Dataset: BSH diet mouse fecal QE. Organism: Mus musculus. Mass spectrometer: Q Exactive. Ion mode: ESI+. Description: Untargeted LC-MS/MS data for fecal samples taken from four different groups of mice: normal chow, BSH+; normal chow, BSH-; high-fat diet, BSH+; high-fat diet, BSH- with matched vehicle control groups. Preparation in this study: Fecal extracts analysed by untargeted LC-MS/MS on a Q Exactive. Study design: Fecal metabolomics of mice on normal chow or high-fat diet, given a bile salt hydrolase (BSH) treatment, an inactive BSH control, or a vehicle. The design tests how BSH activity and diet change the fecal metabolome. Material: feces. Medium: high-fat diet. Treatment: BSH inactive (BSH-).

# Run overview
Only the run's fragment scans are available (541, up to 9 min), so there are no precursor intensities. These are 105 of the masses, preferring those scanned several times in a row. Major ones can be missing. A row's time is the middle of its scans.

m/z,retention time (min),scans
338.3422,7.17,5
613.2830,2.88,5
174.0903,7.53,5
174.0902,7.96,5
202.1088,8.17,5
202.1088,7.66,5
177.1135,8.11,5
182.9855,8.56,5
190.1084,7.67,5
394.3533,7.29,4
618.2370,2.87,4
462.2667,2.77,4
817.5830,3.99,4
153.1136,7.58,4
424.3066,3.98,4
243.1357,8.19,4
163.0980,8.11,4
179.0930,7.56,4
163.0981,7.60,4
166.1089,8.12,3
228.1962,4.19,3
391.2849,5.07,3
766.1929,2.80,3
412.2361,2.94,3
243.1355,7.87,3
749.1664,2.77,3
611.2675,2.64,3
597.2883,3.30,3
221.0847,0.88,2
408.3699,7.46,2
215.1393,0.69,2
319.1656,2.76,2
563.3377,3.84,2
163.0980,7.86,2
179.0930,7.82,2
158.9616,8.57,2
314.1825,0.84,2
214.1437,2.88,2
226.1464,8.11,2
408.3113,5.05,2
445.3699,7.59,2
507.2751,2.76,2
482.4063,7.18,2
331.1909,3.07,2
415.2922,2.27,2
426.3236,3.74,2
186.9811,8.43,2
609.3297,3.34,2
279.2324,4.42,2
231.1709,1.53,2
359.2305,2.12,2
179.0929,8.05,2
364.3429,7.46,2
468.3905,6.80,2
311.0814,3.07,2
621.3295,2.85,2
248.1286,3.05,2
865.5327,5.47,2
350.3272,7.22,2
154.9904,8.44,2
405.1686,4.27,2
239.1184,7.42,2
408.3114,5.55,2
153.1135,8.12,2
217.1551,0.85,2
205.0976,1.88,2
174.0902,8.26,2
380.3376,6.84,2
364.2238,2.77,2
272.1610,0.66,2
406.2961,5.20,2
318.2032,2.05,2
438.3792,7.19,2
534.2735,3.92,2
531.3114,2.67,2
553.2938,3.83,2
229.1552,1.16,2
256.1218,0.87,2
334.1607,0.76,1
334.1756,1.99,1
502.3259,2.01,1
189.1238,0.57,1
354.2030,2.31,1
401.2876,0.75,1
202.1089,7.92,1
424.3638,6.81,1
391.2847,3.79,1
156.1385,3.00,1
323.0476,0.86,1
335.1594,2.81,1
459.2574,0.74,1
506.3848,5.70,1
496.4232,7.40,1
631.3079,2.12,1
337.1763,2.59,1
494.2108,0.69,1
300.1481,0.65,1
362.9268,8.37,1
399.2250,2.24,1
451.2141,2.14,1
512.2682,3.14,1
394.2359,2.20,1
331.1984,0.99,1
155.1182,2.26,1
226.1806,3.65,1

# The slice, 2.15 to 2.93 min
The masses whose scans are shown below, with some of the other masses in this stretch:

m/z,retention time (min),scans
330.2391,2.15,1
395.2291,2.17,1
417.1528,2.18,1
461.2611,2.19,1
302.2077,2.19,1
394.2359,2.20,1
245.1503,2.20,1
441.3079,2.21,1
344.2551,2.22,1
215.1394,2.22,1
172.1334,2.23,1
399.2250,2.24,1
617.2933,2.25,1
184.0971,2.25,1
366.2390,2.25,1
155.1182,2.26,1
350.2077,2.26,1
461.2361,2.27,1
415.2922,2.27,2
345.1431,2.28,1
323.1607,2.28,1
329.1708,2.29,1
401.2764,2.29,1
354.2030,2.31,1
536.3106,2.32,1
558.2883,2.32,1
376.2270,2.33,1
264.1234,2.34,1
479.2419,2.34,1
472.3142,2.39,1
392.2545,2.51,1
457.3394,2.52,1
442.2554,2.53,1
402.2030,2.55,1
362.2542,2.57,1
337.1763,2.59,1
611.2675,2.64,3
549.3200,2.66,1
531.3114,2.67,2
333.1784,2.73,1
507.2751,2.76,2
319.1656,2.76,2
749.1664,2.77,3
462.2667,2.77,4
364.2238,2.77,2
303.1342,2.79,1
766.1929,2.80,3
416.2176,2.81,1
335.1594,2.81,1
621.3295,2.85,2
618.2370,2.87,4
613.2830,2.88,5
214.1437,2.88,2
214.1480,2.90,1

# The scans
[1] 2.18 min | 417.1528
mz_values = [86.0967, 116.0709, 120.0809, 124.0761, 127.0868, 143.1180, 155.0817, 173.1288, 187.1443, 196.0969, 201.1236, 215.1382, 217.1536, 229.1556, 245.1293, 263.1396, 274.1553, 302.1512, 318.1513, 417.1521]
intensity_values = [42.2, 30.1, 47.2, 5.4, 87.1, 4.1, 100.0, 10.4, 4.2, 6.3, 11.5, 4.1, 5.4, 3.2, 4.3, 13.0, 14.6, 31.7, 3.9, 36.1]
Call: By mass alone: 173.1288 C8H17N2O2+, 155.0817 C7H11N2O2+, 127.0868 C6H11N2O+, 124.0761 C7H10NO+, 120.0809 C8H10N+, 116.0709 C5H10NO2+, 86.0967 C5H12N+. Tentative formulas, best first: C18H21N6O6+, score 0.28. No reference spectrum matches.

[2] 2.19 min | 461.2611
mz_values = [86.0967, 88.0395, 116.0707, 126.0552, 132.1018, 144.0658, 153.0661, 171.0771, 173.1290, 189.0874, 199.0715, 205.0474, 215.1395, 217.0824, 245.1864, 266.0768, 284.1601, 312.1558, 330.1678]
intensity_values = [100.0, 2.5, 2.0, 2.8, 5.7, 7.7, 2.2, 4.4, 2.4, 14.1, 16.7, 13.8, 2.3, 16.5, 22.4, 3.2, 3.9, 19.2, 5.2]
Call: Likely formula C20H36N4O8 ([M+H]+, ion C20H37N4O8+).
Peaks: 86.0967 C5H12N+ | 132.1018 C6H14NO2+ | 144.0658 C6H10NO3+ | 171.0771 C7H11N2O3+ | 189.0874 C7H13N2O4+ | 199.0715 C8H11N2O4+ | 217.0824 C8H13N2O5+ | 245.1864 C12H25N2O3+ | 312.1558 C14H22N3O5+

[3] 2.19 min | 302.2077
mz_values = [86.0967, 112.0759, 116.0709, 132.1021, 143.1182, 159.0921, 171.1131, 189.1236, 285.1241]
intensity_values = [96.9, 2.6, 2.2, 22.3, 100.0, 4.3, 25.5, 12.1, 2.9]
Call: Likely formula C14H27N3O4 ([M+H]+, ion C14H28N3O4+).
Chance of each structure for C14H27N3O4 [M+H]+: CC(C)CC(N)C(=O)NCC(=O)NC(CC(C)C)C(=O)O, p=0.13 | Leu-Gly-Ile, CCC(C)C(NC(=O)CNC(=O)C(N)CC(C)C)C(=O)O, p=0.08 | Ile-Gly-Leu, CCC(C)C(N)C(=O)NCC(=O)NC(CC(C)C)C(=O)O, p=0.07 | Ile-Gly-Ile, CCC(C)C(N)C(=O)NCC(=O)NC(C(=O)O)C(C)CC, p=0.05 | not listed, p=0.67
Peaks: 86.0967 C5H12N+ | 132.1021 C6H14NO2+ | 143.1182 C7H15N2O+ | 159.0921 C10H11N2+ | 171.1131 C8H15N2O2+ | 189.1236 C8H17N2O3+

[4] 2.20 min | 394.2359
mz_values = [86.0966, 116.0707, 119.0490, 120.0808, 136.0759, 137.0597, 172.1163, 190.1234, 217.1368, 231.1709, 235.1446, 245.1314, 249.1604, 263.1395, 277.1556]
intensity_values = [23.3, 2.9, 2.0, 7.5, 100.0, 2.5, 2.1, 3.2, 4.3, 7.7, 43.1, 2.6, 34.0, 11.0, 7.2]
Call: [M+H]+ of C20H31N3O5; a weak lead is Tyr-Leu-Val, CC(C)CC(NC(=O)C(N)Cc1ccc(O)cc1)C(=O)NC(C(=O)O)C(C)C or something close to it. Class: Carboxylic acids and derivatives.
Chance of each structure for C20H31N3O5 [M+H]+: Tyr-Leu-Val, CC(C)CC(NC(=O)C(N)Cc1ccc(O)cc1)C(=O)NC(C(=O)O)C(C)C, p=0.35 | Tyr-Ile-Val, CCC(C)C(NC(=O)C(N)Cc1ccc(O)cc1)C(=O)NC(C(=O)O)C(C)C, p=0.05 | Tyr-Val-Leu, CC(C)CC(NC(=O)C(NC(=O)C(N)Cc1ccc(O)cc1)C(C)C)C(=O)O, p=0.04 | not listed, p=0.56
Peaks: 86.0966 C5H12N+ | 120.0808 C8H10N+ | 136.0759 C8H10NO+ | 231.1709 C11H23N2O3+ | 235.1446 C13H19N2O2+ | 249.1604 C14H21N2O2+ | 263.1395 C14H19N2O3+ | 277.1556 C15H21N2O3+

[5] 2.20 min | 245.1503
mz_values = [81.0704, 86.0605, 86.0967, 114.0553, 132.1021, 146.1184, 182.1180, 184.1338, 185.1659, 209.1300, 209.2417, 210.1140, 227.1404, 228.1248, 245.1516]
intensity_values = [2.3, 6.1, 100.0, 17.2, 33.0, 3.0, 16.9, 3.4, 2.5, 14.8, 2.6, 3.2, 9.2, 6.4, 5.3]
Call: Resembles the [M+H]+ spectrum of gamma-Glutamylleucine (CC(C)CC(NC(=O)CCC(N)C(=O)O)C(=O)O, m/z 261.1445); the precursor differs by -O. So [M+H]+ of C11H20N2O4. Likely change: one oxygen fewer (a deoxy form). The formula is firmer than the structure.
Peaks: 86.0605 C4H8NO+ | 86.0967 C5H12N+ | 114.0553 C5H8NO2+ | 132.1021 C6H14NO2+ | 182.1180 C10H16NO2+ | 245.1516 C11H21N2O4+ (precursor)

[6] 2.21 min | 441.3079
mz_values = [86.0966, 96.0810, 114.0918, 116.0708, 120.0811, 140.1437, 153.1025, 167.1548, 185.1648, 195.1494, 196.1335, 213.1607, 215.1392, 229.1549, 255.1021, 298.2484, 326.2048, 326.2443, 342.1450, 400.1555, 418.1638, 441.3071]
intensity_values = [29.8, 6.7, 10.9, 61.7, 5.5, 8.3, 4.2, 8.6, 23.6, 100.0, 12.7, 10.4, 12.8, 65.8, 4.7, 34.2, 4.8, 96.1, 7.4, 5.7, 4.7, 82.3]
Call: Likely formula C22H40N4O5 ([M+H]+, ion C22H41N4O5+).
Peaks: 86.0966 C5H12N+ | 96.0810 C6H10N+ | 114.0918 C6H12NO+ | 116.0708 C5H10NO2+ | 120.0811 C8H10N+ | 140.1437 C9H18N+ | 153.1025 C8H13N2O+ | 167.1548 C10H19N2+ | 185.1648 C10H21N2O+ | 195.1494 C11H19N2O+ | 196.1335 C11H18NO2+ | 213.1607 C11H21N2O2+ | 215.1392 C10H19N2O3+ | 229.1549 C11H21N2O3+ | 298.2484 C16H32N3O2+ | 326.2443 C17H32N3O3+ | 441.3071 C22H41N4O5+ (precursor)

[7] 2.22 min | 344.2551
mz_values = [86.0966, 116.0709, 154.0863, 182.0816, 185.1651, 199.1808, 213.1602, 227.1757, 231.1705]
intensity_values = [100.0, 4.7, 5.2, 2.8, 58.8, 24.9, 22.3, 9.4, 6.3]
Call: [M+H]+ of C17H33N3O4; a weak lead is Val-Leu-Ile, CCC(C)C(NC(=O)C(CC(C)C)NC(=O)C(N)C(C)C)C(=O)O or something close to it.
Peaks: 86.0966 C5H12N+ | 116.0709 C5H10NO2+ | 154.0863 C8H12NO2+ | 185.1651 C10H21N2O+ | 199.1808 C11H23N2O+ | 213.1602 C11H21N2O2+ | 227.1757 C12H23N2O2+ | 231.1705 C11H23N2O3+

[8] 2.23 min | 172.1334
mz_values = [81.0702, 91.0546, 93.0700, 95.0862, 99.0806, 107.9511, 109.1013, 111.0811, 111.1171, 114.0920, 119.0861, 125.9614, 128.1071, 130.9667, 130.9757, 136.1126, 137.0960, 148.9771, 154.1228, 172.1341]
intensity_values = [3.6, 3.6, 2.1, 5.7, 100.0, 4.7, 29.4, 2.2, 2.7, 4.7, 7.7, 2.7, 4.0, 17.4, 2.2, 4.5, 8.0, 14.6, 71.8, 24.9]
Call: Ion formula C9H18NO2+; adduct and structure open.
Peaks: 95.0862 C7H11+ | 99.0806 C6H11O+ | 109.1013 C8H13+ | 114.0920 C6H12NO+ | 119.0861 C9H11+ | 128.1071 C7H14NO+ | 136.1126 C9H14N+ | 137.0960 C9H13O+ | 154.1228 C9H16NO+ | 172.1341 C9H18NO2+ (precursor)

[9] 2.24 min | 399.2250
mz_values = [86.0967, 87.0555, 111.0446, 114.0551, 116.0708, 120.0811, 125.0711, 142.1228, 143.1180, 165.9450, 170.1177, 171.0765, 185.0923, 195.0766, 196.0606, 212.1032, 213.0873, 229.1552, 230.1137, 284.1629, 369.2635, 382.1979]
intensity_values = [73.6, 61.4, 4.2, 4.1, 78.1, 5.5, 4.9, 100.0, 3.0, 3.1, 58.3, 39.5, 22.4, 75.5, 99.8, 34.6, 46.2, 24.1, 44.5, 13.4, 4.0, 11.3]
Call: Ion formula probably C18H31N4O6+. This ion alone may not settle the call.
Peaks: 86.0967 C5H12N+ | 87.0555 C3H7N2O+ | 111.0446 C6H7O2+ | 114.0551 C5H8NO2+ | 116.0708 C5H10NO2+ | 120.0811 C8H10N+ | 125.0711 C6H9N2O+ | 142.1228 C8H16NO+ | 170.1177 C9H16NO2+ | 171.0765 C7H11N2O3+ | 185.0923 C8H13N2O3+ | 195.0766 C9H11N2O3+ | 196.0606 C9H10NO4+ | 212.1032 C9H14N3O3+ | 213.0873 C9H13N2O4+ | 229.1552 C11H21N2O3+ | 230.1137 C9H16N3O4+ | 382.1979 C18H28N3O6+

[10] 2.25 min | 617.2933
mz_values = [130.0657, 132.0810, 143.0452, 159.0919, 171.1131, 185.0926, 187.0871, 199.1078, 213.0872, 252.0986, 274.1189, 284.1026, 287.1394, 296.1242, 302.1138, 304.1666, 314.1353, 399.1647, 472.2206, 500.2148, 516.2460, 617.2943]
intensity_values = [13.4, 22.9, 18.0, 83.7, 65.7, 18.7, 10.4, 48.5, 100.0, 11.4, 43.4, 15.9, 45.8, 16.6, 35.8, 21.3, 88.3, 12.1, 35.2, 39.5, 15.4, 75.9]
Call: Likely formula C29H40N6O9 ([M+H]+, ion C29H41N6O9+). Class: Polypeptides.
Chance of each structure for C29H40N6O9 [M+H]+: CC(C)C(NC(=O)C(Cc1c[nH]c2ccccc12)NC(=O)C(CC(=O)O)NC(=O)C1CCCN1C(=O)C(N)C(C)O)C(=O)O (in silico), p=0.20 | not listed, p=0.80
Peaks: 130.0657 C9H8N+ | 132.0810 C9H10N+ | 143.0452 C5H7N2O3+ | 159.0919 C10H11N2+ | 171.1131 C8H15N2O2+ | 185.0926 C8H13N2O3+ | 187.0871 C11H11N2O+ | 199.1078 C9H15N2O3+ | 213.0872 C9H13N2O4+ | 252.0986 C11H14N3O4+ | 274.1189 C14H16N3O3+ | 284.1026 C15H14N3O3+ | 287.1394 C16H19N2O3+ | 296.1242 C13H18N3O5+ | 302.1138 C15H16N3O4+ | 304.1666 C16H22N3O3+ | 314.1353 C13H20N3O6+ | 399.1647 C19H27O9+ | 472.2206 C23H30N5O6+ | 500.2148 C24H30N5O7+ | 516.2460 C25H34N5O7+ | 617.2943 C29H41N6O9+ (precursor)

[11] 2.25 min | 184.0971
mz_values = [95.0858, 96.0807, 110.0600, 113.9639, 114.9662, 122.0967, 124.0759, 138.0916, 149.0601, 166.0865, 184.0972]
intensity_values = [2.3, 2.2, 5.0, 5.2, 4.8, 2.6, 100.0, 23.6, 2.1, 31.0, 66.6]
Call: Likely formula C9H13NO3 ([M+H]+, ion C9H14NO3+).
Chance of each structure for C9H13NO3 [M+H]+: CC1(C)OC(=O)C2C(=O)NCCC21, p=0.07 | O=C(O)CC12CCCN1C(=O)CC2 (in silico), p=0.04 | not listed, p=0.89
Peaks: 110.0600 C6H8NO+ | 124.0759 C7H10NO+ | 138.0916 C8H12NO+ | 166.0865 C9H12NO2+ | 184.0972 C9H14NO3+ (precursor)

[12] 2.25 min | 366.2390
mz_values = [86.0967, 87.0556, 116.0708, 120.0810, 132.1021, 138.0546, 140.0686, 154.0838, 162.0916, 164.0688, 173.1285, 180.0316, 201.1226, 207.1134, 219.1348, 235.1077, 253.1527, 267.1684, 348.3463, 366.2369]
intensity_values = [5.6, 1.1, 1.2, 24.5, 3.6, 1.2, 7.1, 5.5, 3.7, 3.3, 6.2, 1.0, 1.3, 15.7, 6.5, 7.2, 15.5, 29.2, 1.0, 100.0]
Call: Likely formula C17H33N3O4 ([M+Na]+, ion C17H33N3NaO4+).
Peaks: 86.0967 C5H12N+ | 116.0708 C5H10NO2+ | 120.0810 C8H10N+ | 132.1021 C6H14NO2+ | 138.0546 C7H8NO2+ | 140.0686 C5H11NNaO2+ | 154.0838 C6H13NNaO2+ | 162.0916 C10H12NO+ | 164.0688 C7H11NNaO2+ | 173.1285 C8H17N2O2+ | 219.1348 C9H19N2O4+ | 253.1527 C11H22N2NaO3+ | 267.1684 C12H24N2NaO3+ | 366.2369 C17H33N3NaO4+ (precursor)

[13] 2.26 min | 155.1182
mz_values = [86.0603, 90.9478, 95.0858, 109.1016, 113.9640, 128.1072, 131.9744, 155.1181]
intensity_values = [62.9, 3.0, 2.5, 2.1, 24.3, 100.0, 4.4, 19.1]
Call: Likely formula C8H14N2O ([M+H]+, ion C8H15N2O+).
Chance of each structure for C8H14N2O [M+H]+: 4-propan-2-ylmorpholine-3-carbonitrile, CC(C)N1CCOCC1C#N, p=0.14 | 2-methyl-2-morpholin-4-ylpropanenitrile, CC(C)(C#N)N1CCOCC1, p=0.03 | not listed, p=0.83
Peaks: 86.0603 C4H8NO+ | 128.1072 C7H14NO+ | 155.1181 C8H15N2O+ (precursor)

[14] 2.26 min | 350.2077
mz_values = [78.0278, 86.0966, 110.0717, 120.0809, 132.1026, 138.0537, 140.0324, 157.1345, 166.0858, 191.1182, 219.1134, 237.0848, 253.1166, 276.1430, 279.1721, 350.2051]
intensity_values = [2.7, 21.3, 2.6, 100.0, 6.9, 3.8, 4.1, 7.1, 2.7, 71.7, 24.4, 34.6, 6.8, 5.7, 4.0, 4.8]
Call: Likely formula C18H27N3O4 ([M+H]+, ion C18H28N3O4+).
Chance of each structure for C18H27N3O4 [M+H]+: Ala-Phe-Leu, CC(C)CC(NC(=O)C(Cc1ccccc1)NC(=O)C(C)N)C(=O)O, p=0.16 | Ala-Phe-Ile, CCC(C)C(NC(=O)C(Cc1ccccc1)NC(=O)C(C)N)C(=O)O, p=0.12 | not listed, p=0.72
Peaks: 86.0966 C5H12N+ | 120.0809 C8H10N+ | 132.1026 C6H14NO2+ | 157.1345 C8H17N2O+ | 191.1182 C11H15N2O+ | 219.1134 C12H15N2O2+ | 350.2051 C18H28N3O4+ (precursor)

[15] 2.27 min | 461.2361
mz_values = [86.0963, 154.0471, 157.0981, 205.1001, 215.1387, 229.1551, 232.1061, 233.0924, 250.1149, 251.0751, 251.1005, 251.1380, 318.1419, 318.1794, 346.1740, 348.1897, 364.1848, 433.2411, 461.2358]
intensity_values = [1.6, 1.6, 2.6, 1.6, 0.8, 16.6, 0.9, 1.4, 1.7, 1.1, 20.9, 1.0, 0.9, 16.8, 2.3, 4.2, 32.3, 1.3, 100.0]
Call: Likely formula C21H34N4O6 ([M+Na]+, ion C21H34N4NaO6+).
Peaks: 86.0963 C5H12N+ | 154.0471 C5H9NNaO3+ | 229.1551 C11H21N2O3+ | 233.0924 C12H13N2O3+ | 251.1005 C10H16N2NaO4+ | 318.1794 C15H25N3NaO3+ | 346.1740 C16H25N3NaO4+ | 348.1897 C16H27N3NaO4+ | 364.1848 C16H27N3NaO5+ | 433.2411 C20H34N4NaO5+ | 461.2358 C21H34N4NaO6+ (precursor)

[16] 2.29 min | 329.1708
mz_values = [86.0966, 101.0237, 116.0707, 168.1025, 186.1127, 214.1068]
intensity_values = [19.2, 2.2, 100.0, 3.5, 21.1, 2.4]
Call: Likely formula C15H24N2O6 ([M+H]+, ion C15H25N2O6+). Class: Carboxylic acids and derivatives.
Chance of each structure for C15H24N2O6 [M+H]+: CCC(C)C(NC(=O)CCC(=O)O)C(=O)N1CCCC1C(=O)O (in silico), p=0.16 | CC(C)CC(NC(=O)CC(O)C=O)C(=O)N1CCCC1C(=O)O, p=0.05 | not listed, p=0.79
Peaks: 86.0966 C5H12N+ | 116.0707 C5H10NO2+ | 186.1127 C9H16NO3+

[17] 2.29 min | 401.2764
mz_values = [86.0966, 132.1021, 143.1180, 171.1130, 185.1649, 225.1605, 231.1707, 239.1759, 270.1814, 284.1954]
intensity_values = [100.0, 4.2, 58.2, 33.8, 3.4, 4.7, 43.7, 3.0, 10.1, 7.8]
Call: Likely formula C19H36N4O5 ([M+H]+, ion C19H37N4O5+).
Peaks: 86.0966 C5H12N+ | 132.1021 C6H14NO2+ | 143.1180 C7H15N2O+ | 171.1130 C8H15N2O2+ | 225.1605 C12H21N2O2+ | 231.1707 C11H23N2O3+ | 270.1814 C13H24N3O3+

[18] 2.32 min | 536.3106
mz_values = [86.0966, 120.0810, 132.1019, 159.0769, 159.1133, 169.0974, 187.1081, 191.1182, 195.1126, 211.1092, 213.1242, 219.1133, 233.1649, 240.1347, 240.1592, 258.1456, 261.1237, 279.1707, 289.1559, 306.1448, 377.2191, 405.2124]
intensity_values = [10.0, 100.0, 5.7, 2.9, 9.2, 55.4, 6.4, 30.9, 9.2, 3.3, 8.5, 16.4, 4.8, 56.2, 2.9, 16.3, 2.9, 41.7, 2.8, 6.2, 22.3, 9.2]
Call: By mass alone: 169.0974 C8H13N2O2+, 159.1133 C7H15N2O2+, 132.1019 C6H14NO2+, 120.0810 C8H10N+, 86.0966 C5H12N+. No formula scored well. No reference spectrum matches.

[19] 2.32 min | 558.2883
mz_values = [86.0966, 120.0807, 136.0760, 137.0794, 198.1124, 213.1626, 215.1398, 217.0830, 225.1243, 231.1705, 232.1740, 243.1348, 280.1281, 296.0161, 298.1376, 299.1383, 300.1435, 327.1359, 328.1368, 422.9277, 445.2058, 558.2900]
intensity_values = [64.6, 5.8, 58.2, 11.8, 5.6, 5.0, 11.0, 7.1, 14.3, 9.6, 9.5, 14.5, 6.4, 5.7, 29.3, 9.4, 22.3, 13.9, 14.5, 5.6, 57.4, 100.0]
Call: By mass alone: 136.0760 C8H10NO+, 120.0807 C8H10N+, 86.0966 C5H12N+. No formula scored well. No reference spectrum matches.

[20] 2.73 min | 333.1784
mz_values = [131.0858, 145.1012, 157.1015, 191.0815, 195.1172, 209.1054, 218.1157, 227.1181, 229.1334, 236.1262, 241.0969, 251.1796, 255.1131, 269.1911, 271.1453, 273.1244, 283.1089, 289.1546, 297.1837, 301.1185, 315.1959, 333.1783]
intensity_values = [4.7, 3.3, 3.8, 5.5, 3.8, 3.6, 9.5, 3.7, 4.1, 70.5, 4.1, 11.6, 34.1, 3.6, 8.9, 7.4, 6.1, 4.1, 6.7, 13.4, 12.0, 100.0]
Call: Likely formula C16H26N2O4 ([M+Na]+, ion C16H26N2NaO4+).

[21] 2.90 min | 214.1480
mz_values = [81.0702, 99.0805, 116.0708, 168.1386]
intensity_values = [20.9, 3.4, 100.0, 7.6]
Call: No formula scored well. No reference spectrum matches.

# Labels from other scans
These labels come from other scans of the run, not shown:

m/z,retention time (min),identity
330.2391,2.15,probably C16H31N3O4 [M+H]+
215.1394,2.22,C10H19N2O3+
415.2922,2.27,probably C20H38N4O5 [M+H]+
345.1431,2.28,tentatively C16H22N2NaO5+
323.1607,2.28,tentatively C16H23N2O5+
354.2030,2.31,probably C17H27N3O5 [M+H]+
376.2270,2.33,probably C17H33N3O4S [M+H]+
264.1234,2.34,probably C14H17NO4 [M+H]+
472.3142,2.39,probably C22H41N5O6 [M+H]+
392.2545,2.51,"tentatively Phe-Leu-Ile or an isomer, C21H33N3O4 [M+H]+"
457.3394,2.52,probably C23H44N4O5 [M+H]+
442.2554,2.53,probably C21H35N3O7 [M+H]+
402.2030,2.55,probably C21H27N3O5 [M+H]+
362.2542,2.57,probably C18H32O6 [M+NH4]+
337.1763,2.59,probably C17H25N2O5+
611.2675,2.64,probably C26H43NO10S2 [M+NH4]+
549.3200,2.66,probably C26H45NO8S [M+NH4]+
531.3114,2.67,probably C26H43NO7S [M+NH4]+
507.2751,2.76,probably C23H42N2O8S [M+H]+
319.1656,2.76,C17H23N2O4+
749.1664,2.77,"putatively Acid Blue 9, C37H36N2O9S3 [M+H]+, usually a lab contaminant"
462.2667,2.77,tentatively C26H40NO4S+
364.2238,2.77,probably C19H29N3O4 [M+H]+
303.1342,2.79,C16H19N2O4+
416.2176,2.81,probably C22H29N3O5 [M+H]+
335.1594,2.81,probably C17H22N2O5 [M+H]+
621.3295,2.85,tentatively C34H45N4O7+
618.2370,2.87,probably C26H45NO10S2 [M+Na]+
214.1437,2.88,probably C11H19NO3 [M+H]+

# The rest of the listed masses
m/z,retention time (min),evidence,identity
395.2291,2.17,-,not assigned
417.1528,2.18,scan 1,not assigned
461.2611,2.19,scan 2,probably C20H36N4O8 [M+H]+
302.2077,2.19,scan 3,probably C14H27N3O4 [M+H]+
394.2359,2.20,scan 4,"tentatively Tyr-Leu-Val or an isomer, C20H31N3O5 [M+H]+"
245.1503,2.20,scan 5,probably C11H20N2O4 [M+H]+
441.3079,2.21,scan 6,probably C22H40N4O5 [M+H]+
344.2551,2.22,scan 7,"tentatively Val-Leu-Ile or an isomer, C17H33N3O4 [M+H]+"
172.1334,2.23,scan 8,C9H18NO2+
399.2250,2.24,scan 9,tentatively C18H31N4O6+
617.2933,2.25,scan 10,probably C29H40N6O9 [M+H]+
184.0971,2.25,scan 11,probably C9H13NO3 [M+H]+
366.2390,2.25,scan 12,probably C17H33N3O4 [M+Na]+
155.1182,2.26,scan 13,probably C8H14N2O [M+H]+
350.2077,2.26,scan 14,probably C18H27N3O4 [M+H]+
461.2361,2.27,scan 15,probably C21H34N4O6 [M+Na]+
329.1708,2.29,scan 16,probably C15H24N2O6 [M+H]+
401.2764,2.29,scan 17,probably C19H36N4O5 [M+H]+
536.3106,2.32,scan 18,not assigned
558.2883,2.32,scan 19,not assigned
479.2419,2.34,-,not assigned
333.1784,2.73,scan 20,probably C16H26N2O4 [M+Na]+
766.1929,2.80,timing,"probably [M+NH4]+ of the molecule that gives 749.1664 (putatively Acid Blue 9), usually a lab contaminant"
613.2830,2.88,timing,probably [M+NH4]+ of the molecule that gives 618.2370 (C26H45NO10S2)
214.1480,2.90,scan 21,not assigned

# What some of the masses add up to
- At 2.77 min, 2 masses probably come from one molecule, putatively Acid Blue 9 (C37H36N2O9S3), usually a lab contaminant: 749.1664 [M+H]+ and 766.1929 [M+NH4]+.
- At 2.87 min, 2 masses probably come from one molecule, C26H45NO10S2: 618.2370 [M+Na]+ and 613.2830 [M+NH4]+.